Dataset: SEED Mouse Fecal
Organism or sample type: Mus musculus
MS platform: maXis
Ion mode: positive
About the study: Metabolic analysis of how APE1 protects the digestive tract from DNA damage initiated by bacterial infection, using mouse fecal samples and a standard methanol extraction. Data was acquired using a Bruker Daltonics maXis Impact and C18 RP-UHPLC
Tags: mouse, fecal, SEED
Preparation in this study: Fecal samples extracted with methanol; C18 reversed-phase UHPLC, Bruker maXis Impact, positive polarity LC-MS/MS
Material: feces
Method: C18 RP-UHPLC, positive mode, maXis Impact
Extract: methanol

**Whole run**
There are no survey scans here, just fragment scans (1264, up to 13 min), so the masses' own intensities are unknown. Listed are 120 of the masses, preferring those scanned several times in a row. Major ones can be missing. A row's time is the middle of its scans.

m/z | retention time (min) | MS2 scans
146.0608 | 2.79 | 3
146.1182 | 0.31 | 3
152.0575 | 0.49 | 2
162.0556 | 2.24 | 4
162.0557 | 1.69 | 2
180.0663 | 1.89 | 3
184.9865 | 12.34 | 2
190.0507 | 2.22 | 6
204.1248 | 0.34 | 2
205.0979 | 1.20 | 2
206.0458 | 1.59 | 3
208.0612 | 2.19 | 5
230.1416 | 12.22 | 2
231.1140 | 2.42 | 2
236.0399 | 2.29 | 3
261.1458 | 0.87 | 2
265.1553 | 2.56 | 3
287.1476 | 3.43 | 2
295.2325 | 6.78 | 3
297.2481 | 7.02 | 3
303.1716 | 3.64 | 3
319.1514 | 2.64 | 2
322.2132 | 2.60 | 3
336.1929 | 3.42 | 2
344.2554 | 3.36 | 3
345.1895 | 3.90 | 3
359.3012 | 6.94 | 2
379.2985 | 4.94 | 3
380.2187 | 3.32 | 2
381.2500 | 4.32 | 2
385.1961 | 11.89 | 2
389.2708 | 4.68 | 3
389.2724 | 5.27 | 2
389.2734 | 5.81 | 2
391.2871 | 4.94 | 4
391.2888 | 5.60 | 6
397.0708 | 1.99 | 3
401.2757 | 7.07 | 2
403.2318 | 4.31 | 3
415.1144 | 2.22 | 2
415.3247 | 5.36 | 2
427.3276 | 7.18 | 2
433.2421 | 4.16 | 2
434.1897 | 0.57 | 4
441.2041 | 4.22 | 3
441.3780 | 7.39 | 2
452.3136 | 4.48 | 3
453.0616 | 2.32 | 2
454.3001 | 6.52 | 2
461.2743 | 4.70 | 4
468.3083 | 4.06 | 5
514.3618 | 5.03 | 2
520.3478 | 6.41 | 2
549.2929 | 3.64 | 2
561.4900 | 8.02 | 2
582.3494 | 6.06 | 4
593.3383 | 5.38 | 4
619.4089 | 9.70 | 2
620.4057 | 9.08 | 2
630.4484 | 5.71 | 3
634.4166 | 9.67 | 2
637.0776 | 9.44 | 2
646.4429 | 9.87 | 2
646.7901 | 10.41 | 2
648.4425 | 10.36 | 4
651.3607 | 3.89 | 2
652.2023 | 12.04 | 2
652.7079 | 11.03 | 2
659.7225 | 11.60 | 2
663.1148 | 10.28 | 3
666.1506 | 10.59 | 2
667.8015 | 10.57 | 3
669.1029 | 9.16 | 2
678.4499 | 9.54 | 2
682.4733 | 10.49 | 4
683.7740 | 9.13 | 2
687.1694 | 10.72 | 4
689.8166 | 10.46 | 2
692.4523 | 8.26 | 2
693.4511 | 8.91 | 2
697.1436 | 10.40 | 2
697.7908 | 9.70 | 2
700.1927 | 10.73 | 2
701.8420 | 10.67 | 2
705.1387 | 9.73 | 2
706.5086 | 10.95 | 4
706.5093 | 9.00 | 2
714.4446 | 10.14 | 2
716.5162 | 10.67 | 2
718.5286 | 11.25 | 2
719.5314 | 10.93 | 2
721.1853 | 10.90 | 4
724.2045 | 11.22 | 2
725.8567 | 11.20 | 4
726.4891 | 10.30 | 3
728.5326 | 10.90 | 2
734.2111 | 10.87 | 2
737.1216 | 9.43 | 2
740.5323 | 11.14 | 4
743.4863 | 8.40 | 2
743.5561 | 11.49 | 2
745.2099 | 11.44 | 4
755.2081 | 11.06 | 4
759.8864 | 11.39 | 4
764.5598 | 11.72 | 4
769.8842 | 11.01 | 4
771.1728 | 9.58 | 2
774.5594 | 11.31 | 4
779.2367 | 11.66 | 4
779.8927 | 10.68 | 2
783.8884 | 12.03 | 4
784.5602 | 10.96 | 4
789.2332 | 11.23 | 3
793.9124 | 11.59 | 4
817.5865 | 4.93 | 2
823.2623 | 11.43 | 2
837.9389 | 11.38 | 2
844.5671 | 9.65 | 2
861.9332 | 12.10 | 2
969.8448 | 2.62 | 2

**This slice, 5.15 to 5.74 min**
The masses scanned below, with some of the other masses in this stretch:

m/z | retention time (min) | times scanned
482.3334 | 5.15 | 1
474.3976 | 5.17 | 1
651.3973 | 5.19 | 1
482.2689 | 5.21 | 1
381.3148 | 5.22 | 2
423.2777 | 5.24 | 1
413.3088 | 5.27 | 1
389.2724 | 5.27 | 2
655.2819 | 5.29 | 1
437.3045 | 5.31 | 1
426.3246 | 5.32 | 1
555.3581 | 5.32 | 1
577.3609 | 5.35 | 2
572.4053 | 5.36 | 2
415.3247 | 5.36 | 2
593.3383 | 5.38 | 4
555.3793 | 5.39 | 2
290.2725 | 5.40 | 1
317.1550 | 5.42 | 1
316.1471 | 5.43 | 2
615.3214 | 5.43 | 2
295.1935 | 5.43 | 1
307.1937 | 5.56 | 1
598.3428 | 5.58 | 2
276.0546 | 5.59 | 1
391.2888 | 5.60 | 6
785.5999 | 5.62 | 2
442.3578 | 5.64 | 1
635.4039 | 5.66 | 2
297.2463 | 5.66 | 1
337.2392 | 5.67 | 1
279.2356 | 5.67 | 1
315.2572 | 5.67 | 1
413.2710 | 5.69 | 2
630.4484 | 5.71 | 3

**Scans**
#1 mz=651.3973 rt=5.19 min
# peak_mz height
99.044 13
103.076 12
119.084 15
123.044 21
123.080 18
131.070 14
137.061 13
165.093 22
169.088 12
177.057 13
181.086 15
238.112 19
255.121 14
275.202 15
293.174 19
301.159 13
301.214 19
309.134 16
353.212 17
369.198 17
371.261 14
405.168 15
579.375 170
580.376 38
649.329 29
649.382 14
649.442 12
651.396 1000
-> Small ions: 137.061 C8H9O2+.

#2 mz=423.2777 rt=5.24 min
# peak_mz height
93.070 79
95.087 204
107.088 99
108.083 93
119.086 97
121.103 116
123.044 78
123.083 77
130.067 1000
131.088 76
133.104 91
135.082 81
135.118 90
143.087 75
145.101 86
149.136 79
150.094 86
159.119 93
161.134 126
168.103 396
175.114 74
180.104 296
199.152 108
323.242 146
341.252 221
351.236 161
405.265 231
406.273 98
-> Tentative composition C24H39O6+. A better scan would help confirm this. Some main peaks are unassigned, so the spectrum may be mixed.

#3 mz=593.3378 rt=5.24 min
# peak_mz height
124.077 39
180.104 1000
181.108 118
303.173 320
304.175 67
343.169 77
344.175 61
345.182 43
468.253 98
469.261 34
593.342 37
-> Ion formula C33H45N4O6+; adduct and structure open. Some main peaks are unassigned, so the spectrum may be mixed.

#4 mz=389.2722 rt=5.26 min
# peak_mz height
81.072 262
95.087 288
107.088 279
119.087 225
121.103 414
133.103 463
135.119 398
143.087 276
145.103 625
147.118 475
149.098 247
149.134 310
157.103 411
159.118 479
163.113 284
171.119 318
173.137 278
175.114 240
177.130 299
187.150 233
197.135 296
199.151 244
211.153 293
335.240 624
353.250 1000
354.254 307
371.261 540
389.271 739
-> C24H36O4, [M+H]+, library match (level 2). SMILES CC(CCC(=O)O)C1CCC2C3CC(=O)C4CC(=O)CCC4(C)C3CCC12C.
Annotated peaks: 95.087 = C7H11+; 119.087 = C9H11+; 121.103 = C9H13+; 133.103 = C10H13+; 143.087 = C11H11+; 147.118 = C11H15+; 149.134 = C11H17+; 157.103 = C12H13+; 159.118 = C12H15+; 163.113 = C11H15O+; 187.150 = C14H19+; 197.135 = C15H17+ (C9H20O4 lost); 199.151 = C15H19+ (C9H18O4 lost); 335.240 = C24H31O+ (3 H2O lost); 353.250 = C24H33O2+ (2 H2O lost); 371.261 = C24H35O3+ (H2O lost); 389.271 = precursor

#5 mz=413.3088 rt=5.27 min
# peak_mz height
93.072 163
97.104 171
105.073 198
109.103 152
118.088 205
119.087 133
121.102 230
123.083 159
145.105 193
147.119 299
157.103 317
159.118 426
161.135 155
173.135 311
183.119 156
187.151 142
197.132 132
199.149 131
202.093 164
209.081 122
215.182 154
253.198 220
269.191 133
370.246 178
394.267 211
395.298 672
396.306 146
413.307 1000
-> Tentative composition C27H41O3+. A better scan would help confirm this. Confidence 0.89.
Possible structures for C27H40O3 [M+H]+ (probability): Calcipotriol, C=C1C(=CC=C2CCCC3(C)C2CCC3C(C)C=CC(O)C2CC2)CC(O)CC1O (0.09); C=C1C(=CC=C2CCCC3(C)C2CCC3C(C)C=C=CC(C)(C)O)CC(O)CC1O (0.04); C=C1C(=CC=C2CCCC3(C)C(C(C)CC=CC(C)(C)O)=CCC23)CC(O)CC1O (0.03); other (0.84)
Annotated peaks: 109.103 = C8H13+; 119.087 = C9H11+; 121.102 = C9H13+; 157.103 = C12H13+; 159.118 = C12H15+; 183.119 = C14H15+; 187.151 = C14H19+; 199.149 = C15H19+; 215.182 = C16H23+ (C11H18O3 lost); 253.198 = C19H25+ (C8H16O3 lost); 269.191 = C19H25O+ (C8H16O2 lost); 395.298 = C27H39O2+ (H2O lost); 396.306 = C27H40O2+•; 413.307 = precursor

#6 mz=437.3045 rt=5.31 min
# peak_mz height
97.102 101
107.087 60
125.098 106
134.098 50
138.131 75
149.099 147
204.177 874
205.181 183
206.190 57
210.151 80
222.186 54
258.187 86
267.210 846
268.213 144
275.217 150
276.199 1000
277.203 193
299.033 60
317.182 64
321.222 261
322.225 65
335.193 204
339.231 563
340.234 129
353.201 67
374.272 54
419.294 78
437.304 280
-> Ion formula C27H42NaO3+; adduct and structure open. Another ion of the same compound would help confirm this. Some main peaks are unassigned, so the spectrum may be mixed.

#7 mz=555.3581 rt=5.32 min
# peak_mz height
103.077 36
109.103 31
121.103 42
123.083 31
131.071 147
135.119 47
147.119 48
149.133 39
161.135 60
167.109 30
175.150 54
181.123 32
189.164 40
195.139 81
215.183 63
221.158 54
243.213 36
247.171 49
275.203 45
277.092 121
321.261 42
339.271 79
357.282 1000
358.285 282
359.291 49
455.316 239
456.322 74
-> C30H51O9+; most likely C30H50O9 as [M+H]+. No structure assigned. Confidence 0.94. Likely class: Steroids and steroid derivatives.
Possible structures for C30H50O9 [M+H]+ (probability): CC(CCC(=O)O)C1CCC2C3CC(OC4OC(CO)C(O)C(O)C4O)C4CC(O)CCC4(C)C3CCC12C (0.15); CC(CCC(=O)O)C1CCC2C3CCC4CC(OC5OC(CO)C(O)C(O)C5O)CCC4(C)C3CC(O)C12C (0.09); chenodeoxycholic acid-3-O-glucoside, CC(CCC(=O)O)C1CCC2C3C(O)CC4CC(OC5OC(CO)C(O)C(O)C5O)CCC4(C)C3CCC12C (0.06); other (0.70)
Annotated peaks: 131.071 = C6H11O3+; 175.150 = C13H19+; 195.139 = C12H19O2+; 247.171 = C16H23O2+; 275.203 = C18H27O2+; 277.092 = C11H17O8+; 357.282 = C24H37O2+ (C6H14O7 lost); 455.316 = C29H43O4+

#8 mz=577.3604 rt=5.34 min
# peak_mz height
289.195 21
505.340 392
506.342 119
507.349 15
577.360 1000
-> Tentative composition C27H54NaO11+. Another ion of the same compound would help confirm this. Confidence 0.53.

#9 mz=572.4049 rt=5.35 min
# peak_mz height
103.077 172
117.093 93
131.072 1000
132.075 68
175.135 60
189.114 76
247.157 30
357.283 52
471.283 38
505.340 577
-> C27H58NO11+; most likely C27H54O11 as [M+NH4]+. No structure assigned. A better scan would help confirm this. Confidence 0.80.
Possible structures for C27H54O11 [M+NH4]+ (probability): CC(O)COC(C)COC(C)COC(C)COC(C)COC(C)COC(C)COC(C)COC(C)C(=O)O (in silico) (0.15); CC(O)COC(C)COC(C)COC(C)C(=O)OC(C)COC(C)COC(C)COC(C)COC(C)CO (0.05); CC(O)COC(C)COC(C)COC(C)COC(C)COC(C)COC(C)COC(C)COCCC(=O)O (0.03); other (0.77)
Annotated peaks: 131.072 = C6H11O3+; 175.135 = C9H19O3+; 189.114 = C9H17O4+; 505.340 = C26H49O9+

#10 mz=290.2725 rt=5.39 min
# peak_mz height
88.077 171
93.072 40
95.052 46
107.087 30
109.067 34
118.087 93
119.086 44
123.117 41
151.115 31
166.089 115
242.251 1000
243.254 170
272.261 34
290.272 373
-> C16H36NO3+; most likely C16H35NO3 as [M+H]+. No structure assigned. Confidence 0.78.
Possible structures for C16H35NO3 [M+H]+ (probability): N,N-bis(2-hydroxyethyl)dodecan-1-amine oxide, CCCCCCCCCCCC[N+]([O-])(CCO)CCO (0.46); other (0.54)
Annotated peaks: 88.077 = C4H10NO+; 118.087 = C5H12NO2+ (C11H24O lost); 119.086 = C9H11+; 123.117 = C9H15+; 242.251 = C15H32NO+ (CH4O2 lost); 290.272 = precursor

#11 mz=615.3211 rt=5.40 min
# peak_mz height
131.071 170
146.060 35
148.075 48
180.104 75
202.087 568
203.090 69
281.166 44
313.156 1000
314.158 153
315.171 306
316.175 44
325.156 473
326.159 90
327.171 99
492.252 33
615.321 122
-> [M+Na]+ of C33H44N4O6; best candidate, uncertain: Urobilinogen, CCC1=C(C)C(Cc2[nH]c(Cc3[nH]c(CC4NC(=O)C(C)=C4CC)c(C)c3CCC(=O)O)c(CCC(=O)O)c2C)NC1=O. Confidence 0.56.
Possible structures for C33H44N4O6 [M+Na]+ (probability): Urobilinogen, CCC1=C(C)C(Cc2[nH]c(Cc3[nH]c(CC4NC(=O)C(C)=C4CC)c(C)c3CCC(=O)O)c(CCC(=O)O)c2C)NC1=O (0.56); CCC1=C(C)C(Cc2[nH]c(Cc3[nH]c(CC4NC(=O)C(CC)=C4C)c(C)c3CCC(=O)O)c(CCC(=O)O)c2C)NC1=O (0.16); other (0.28)
Annotated peaks: 131.071 = C6H11O3+; 180.104 = C10H14NO2+; 281.166 = C18H21N2O+; 615.321 = precursor

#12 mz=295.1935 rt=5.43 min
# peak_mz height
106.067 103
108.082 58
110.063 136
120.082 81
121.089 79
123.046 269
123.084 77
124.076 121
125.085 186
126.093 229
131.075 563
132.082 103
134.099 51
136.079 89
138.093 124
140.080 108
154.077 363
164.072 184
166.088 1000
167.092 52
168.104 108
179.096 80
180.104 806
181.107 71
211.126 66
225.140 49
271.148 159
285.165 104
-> Small ions: 132.082 C9H10N+, 123.046 C7H7O2+, 120.082 C8H10N+, 108.082 C7H10N+.

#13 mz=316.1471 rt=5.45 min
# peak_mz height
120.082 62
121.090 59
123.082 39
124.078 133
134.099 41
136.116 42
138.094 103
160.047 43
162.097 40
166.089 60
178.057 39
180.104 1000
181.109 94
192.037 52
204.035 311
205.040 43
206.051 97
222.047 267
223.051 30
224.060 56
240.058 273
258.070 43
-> Probably not a sample metabolite as such: calcium adduct ion, CaC13H26NO5+. Confidence 0.51.

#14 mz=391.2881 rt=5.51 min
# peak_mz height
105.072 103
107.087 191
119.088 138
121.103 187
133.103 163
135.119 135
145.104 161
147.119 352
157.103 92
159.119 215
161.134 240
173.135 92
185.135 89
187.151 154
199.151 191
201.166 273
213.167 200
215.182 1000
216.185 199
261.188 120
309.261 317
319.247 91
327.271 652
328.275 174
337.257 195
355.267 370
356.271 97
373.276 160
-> Ion formula C24H39O4+; adduct and structure open. A better scan would help confirm this. Some main peaks are unassigned, so the spectrum may be mixed.

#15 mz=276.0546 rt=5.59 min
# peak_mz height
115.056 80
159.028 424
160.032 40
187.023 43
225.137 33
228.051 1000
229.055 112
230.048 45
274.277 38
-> C14H14NOS2+; most likely C14H13NOS2 as [M+H]+. No structure assigned. Confidence 0.72.
Annotated peaks: 115.056 = C9H7+ (C5H7NOS2 lost); 159.028 = C10H7S+ (C4H7NOS lost); 187.023 = C11H7OS+ (C3H7NS lost); 228.051 = C13H10NOS+ (CH4S lost)

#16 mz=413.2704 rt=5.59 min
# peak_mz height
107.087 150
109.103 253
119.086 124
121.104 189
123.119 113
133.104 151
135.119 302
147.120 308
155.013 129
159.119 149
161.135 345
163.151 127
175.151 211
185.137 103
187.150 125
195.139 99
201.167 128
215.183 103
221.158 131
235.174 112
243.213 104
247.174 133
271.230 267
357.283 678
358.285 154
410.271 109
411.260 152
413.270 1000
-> Tentative composition C24H38NaO4+. A better scan would help confirm this. Some main peaks are unassigned, so the spectrum may be mixed.

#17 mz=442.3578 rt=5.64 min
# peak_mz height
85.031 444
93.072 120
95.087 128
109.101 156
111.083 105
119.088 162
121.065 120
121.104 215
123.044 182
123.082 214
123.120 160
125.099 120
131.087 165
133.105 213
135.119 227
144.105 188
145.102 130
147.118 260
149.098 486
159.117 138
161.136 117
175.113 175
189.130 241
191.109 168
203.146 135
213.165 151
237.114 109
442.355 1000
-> Tentative composition C25H48NO5+. A better scan would help confirm this.

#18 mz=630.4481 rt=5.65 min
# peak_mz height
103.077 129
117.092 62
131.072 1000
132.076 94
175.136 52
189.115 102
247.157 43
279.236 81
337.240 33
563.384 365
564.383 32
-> C30H64NO12+; most likely C30H60O12 as [M+NH4]+. No structure assigned. A better scan would help confirm this. Confidence 0.76.
Possible structures for C30H60O12 [M+NH4]+ (probability): CC(O)COC(C)COC(C)COC(C)COC(C)COC(C)COC(C)COC(C)COC(C)COC(C)C(=O)O (in silico) (0.12); CC(O)COC(C)COC(C)COC(C)COC(C)COC(C)COC(C)COC(C)COC(C)COCCC(=O)O (0.04); other (0.84)
Annotated peaks: 117.092 = C6H13O2+; 131.072 = C6H11O3+; 189.115 = C9H17O4+; 247.157 = C12H23O5+; 563.384 = C29H55O10+

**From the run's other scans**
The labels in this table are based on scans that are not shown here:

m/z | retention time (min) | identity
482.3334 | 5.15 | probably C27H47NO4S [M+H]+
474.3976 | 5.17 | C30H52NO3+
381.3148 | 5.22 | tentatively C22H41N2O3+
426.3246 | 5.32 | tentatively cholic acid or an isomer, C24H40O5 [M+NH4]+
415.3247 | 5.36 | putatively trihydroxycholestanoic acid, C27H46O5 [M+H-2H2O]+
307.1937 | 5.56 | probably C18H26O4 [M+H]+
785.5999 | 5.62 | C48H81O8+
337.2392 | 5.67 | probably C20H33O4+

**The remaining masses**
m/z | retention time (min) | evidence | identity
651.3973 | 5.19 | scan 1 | unknown
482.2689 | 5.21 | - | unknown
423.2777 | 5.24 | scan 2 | tentatively C24H39O6+ (the spectrum may be mixed)
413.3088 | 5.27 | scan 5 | tentatively C27H41O3+
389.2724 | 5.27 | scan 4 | putatively CC(CCC(=O)O)C1CCC2C3CC(=O)C4CC(=O)CCC4(C)C3CCC12C, C24H36O4 [M+H]+
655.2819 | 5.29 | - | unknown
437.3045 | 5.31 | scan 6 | probably C27H42NaO3+ (the spectrum may be mixed)
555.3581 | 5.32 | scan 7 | probably C30H50O9 [M+H]+
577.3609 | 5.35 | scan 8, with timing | probably [M+Na]+ of the molecule that gives 572.4053 (C27H54O11)
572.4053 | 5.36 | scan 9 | probably C27H54O11 [M+NH4]+
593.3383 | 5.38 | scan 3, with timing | probably [M+H]+ of the molecule that gives 615.3214 (tentatively Urobilinogen)
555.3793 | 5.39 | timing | probably [M+H]+ of the molecule that gives 572.4053 (C27H54O11)
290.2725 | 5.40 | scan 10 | probably C16H35NO3 [M+H]+
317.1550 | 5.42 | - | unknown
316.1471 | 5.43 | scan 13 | probably a calcium adduct ion
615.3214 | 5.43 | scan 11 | tentatively Urobilinogen, C33H44N4O6 [M+Na]+
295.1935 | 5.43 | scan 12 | unknown
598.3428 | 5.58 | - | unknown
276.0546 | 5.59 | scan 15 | probably C14H13NOS2 [M+H]+
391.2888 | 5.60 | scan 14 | probably C24H39O4+ (the spectrum may be mixed)
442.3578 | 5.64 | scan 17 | tentatively C25H48NO5+
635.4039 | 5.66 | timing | probably [M+Na]+ of the molecule that gives 630.4484 (C30H60O12)
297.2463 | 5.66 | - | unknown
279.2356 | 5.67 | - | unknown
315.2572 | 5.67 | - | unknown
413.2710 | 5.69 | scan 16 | tentatively C24H38NaO4+ (the spectrum may be mixed)
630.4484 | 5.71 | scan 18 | probably C30H60O12 [M+NH4]+

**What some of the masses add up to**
- At 5.36 min, 3 masses probably come from one molecule, C27H54O11: 572.4053 [M+NH4]+, 555.3793 [M+H]+ and 577.3609 [M+Na]+.
- At 5.43 min, 2 masses probably come from one molecule, tentatively Urobilinogen (C33H44N4O6): 615.3214 [M+Na]+ and 593.3383 [M+H]+.
- At 5.71 min, 2 masses probably come from one molecule, C30H60O12: 630.4484 [M+NH4]+ and 635.4039 [M+Na]+.